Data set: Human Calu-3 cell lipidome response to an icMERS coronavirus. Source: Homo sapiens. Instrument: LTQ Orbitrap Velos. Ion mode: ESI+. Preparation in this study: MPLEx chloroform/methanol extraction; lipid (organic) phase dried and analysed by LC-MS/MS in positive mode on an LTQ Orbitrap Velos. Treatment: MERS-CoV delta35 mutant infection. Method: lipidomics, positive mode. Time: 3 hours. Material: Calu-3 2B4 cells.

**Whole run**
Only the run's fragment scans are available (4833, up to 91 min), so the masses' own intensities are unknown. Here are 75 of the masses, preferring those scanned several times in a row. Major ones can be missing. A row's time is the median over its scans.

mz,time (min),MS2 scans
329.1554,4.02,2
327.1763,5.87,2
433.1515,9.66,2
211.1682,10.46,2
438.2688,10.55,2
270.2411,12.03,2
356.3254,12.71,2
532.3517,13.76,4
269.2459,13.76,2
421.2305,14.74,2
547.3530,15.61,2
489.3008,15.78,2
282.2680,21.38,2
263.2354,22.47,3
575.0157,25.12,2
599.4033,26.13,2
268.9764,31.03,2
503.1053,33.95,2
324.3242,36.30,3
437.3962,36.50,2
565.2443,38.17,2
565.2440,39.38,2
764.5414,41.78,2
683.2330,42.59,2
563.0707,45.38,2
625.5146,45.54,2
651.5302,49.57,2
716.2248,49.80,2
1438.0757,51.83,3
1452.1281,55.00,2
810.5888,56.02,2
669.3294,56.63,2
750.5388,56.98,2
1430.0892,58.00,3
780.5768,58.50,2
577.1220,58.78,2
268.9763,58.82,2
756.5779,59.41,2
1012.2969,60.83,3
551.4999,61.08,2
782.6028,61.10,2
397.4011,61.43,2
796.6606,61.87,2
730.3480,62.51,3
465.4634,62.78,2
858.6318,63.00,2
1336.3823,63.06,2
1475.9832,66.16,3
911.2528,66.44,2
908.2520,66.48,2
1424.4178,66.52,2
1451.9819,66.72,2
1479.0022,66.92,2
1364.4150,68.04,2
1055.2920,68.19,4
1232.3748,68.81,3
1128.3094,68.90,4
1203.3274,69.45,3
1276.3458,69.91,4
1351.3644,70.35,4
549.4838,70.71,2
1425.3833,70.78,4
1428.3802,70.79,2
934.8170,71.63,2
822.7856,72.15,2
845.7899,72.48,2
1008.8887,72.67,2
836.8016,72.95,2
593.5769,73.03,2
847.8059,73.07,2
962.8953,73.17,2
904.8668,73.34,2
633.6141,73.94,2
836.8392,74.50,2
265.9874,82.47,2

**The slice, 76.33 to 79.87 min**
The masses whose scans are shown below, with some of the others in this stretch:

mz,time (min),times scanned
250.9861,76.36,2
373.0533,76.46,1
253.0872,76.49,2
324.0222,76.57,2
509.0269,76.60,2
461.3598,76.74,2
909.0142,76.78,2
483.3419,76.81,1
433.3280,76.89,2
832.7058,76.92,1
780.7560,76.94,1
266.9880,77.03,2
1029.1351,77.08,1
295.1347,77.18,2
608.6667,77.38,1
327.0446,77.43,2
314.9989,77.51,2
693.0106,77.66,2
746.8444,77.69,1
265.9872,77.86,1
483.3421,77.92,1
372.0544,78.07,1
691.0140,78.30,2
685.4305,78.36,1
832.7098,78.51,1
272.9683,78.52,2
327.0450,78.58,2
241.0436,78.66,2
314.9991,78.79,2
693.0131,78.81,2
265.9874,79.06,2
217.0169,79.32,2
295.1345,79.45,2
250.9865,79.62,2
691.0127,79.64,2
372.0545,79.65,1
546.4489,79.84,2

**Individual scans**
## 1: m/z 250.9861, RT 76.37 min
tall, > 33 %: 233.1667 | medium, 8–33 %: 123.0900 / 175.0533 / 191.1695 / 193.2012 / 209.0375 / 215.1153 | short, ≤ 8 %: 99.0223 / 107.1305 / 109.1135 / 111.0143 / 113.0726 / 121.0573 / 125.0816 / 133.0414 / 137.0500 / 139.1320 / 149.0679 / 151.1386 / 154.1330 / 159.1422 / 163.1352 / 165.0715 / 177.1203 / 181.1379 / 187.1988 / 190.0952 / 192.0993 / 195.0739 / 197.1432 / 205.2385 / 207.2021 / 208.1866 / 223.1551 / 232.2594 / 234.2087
Reads as inorganic or metal-containing ion. A better scan would help confirm this. (p = 0.78)

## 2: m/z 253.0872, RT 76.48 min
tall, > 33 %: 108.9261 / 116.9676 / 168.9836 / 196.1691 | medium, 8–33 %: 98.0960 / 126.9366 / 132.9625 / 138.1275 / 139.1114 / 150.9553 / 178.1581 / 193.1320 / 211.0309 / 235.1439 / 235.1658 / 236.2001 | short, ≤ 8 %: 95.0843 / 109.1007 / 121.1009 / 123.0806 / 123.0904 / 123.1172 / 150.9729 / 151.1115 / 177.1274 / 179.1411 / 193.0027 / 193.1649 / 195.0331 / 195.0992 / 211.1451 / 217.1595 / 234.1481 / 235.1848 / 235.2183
By mass alone: 139.1114 C9H15O+, 109.1007 C8H13+. Formula: undetermined. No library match.

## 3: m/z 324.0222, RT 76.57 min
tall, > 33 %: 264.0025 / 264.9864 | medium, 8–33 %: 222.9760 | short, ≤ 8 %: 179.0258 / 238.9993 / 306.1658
Mass differences fit C2H4O2 to 264.0025. Tentative formulas, best first: C11H12NNaO7P+, score 0.50; C6H16NO10P2+, score 0.09. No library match.

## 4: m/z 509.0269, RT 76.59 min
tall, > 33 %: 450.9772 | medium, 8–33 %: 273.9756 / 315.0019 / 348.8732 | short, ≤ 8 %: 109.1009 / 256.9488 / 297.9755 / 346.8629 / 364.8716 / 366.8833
Reads as inorganic or metal-containing ion. (p = 0.80)

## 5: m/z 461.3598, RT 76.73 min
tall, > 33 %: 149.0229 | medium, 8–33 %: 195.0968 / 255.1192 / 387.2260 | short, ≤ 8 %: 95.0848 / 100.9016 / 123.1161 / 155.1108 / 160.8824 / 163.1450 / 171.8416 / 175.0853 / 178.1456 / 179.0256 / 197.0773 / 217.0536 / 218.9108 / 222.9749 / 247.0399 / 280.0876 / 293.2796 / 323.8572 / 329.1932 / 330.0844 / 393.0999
Tentative composition C29H49O4+. (p = 0.72).
Structure candidates for C29H48O4 [M+H]+, most likely first:
1-O-decyl 2-O-undecyl benzene-1,2-dicarboxylate, CCCCCCCCCCCOC(=O)c1ccccc1C(=O)OCCCCCCCCCC (0.11)
2-henicosoxycarbonylbenzoic acid, CCCCCCCCCCCCCCCCCCCCCOC(=O)c1ccccc1C(=O)O (0.04)
not listed (0.85)
Peak assignments:
95.0848 C7H11+
123.1161 C9H15+
149.0229 C8H5O3+

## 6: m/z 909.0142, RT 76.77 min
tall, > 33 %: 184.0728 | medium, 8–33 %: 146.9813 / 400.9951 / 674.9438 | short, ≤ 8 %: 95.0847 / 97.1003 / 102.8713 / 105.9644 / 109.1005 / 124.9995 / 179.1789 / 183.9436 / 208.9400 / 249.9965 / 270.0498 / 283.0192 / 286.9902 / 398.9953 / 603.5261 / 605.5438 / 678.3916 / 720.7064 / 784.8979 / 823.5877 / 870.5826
By mass alone: 109.1005 C8H13+, 95.0847 C7H11+. Formula: undetermined. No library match.

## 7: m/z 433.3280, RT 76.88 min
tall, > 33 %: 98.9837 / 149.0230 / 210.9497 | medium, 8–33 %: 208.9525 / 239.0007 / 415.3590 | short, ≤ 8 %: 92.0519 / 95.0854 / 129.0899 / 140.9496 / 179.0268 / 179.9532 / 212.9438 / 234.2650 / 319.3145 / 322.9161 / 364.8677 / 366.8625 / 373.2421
Tentative composition C27H45O4+.

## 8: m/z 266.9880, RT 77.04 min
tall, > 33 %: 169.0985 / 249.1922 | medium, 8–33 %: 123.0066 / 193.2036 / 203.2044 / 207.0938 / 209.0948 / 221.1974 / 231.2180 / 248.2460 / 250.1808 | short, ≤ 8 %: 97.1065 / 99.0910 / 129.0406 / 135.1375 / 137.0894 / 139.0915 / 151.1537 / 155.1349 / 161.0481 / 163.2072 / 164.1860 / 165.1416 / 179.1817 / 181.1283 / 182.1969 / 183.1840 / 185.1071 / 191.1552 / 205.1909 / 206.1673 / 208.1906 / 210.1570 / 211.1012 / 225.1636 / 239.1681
Reads as inorganic or metal-containing ion. A better scan would help confirm this. (p = 0.78)

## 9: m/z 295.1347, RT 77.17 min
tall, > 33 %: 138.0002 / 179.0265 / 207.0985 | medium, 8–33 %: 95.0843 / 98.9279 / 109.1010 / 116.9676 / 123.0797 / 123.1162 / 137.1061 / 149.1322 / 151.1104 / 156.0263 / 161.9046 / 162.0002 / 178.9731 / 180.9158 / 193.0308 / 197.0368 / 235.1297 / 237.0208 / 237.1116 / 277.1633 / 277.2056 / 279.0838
By mass alone: 149.1322 C11H17+, 123.1162 C9H15+, 109.1010 C8H13+. Formula: undetermined. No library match.

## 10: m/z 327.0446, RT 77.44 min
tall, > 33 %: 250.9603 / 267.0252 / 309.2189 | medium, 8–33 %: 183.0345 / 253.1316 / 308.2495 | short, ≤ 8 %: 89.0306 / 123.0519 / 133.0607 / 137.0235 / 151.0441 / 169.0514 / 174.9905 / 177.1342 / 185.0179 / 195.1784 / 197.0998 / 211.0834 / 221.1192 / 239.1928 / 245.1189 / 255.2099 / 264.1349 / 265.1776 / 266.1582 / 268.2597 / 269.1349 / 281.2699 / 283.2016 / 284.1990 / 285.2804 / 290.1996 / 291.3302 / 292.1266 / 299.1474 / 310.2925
Tentative composition C13H15N2O4S2+. (p = 0.56).
Peak assignments:
133.0607 C4H9N2O3+
137.0235 C7H5O3+
267.0252 C11H11N2O2S2+ (loss of C2H4O2)

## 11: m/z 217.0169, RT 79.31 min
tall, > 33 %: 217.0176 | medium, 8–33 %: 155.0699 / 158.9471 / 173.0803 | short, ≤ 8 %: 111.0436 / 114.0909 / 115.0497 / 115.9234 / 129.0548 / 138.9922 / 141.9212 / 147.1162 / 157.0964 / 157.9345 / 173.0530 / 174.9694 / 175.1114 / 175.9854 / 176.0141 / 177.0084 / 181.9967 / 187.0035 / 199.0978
By mass alone: 111.0436 C6H7O2+. Formula: undetermined. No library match.

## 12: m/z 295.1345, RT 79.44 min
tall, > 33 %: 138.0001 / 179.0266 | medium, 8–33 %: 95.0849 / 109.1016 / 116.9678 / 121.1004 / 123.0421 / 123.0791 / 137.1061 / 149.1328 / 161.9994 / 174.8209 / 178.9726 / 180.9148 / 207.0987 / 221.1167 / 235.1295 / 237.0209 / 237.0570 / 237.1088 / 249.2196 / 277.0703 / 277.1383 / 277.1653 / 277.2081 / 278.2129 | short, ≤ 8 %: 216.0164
By mass alone: 121.1004 C9H13+, 109.1016 C8H13+, 95.0849 C7H11+. Formula: undetermined. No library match.

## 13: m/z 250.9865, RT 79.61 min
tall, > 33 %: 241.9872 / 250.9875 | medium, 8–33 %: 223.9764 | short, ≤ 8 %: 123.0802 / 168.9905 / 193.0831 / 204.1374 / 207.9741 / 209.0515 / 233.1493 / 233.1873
Reads as inorganic or metal-containing ion. (p = 0.80)

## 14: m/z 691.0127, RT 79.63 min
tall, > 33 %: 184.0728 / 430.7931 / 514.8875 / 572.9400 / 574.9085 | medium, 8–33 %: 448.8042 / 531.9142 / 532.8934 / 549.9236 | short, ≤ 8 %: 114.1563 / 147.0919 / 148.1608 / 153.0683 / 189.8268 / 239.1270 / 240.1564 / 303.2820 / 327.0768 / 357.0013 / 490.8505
Reads as inorganic or metal-containing ion. (p = 0.80)

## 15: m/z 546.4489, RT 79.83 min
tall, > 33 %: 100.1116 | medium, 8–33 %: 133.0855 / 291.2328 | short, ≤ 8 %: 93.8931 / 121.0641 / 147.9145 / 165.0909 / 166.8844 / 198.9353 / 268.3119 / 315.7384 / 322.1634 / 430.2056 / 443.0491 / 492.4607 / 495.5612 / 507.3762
Tentative composition C34H60NO4+. A better scan would help confirm this. (p = 0.73).
Peak assignments:
100.1116 C6H14N+
121.0641 C8H9O+
165.0909 C10H13O2+

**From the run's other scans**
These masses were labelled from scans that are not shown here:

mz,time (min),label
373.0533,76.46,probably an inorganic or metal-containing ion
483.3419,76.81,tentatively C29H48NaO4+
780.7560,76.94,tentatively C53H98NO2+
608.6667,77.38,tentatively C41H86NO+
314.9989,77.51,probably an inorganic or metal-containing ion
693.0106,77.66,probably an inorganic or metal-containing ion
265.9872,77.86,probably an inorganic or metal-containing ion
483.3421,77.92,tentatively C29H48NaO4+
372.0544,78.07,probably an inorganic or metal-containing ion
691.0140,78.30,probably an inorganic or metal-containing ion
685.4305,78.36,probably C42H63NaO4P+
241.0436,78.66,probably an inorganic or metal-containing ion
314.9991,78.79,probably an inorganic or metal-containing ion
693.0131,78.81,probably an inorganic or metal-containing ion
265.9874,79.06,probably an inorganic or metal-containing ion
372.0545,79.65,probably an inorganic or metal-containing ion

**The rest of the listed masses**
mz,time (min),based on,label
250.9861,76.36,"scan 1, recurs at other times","probably an inorganic or metal-containing ion (perhaps background, or a peak's tail)"
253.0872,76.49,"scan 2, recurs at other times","not assigned (perhaps background, or a peak's tail)"
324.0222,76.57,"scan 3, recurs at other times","not assigned (perhaps background, or a peak's tail)"
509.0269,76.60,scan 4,probably an inorganic or metal-containing ion
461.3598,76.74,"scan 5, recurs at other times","tentatively C29H49O4+ (perhaps background, or a peak's tail)"
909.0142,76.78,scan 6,not assigned
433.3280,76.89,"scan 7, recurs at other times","tentatively C27H45O4+ (perhaps background, or a peak's tail)"
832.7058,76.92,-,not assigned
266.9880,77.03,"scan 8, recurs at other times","probably an inorganic or metal-containing ion (perhaps background, or a peak's tail)"
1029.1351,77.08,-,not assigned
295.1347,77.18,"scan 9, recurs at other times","not assigned (perhaps background, or a peak's tail)"
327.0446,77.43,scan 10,tentatively C13H15N2O4S2+
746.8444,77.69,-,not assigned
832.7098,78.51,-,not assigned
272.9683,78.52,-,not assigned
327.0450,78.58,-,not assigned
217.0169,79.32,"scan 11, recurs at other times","not assigned (perhaps background, or a peak's tail)"
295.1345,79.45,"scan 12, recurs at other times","not assigned (perhaps background, or a peak's tail)"
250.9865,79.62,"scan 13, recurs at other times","probably an inorganic or metal-containing ion (perhaps background, or a peak's tail)"
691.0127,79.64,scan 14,probably an inorganic or metal-containing ion
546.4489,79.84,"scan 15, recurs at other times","tentatively C34H60NO4+ (perhaps background, or a peak's tail)"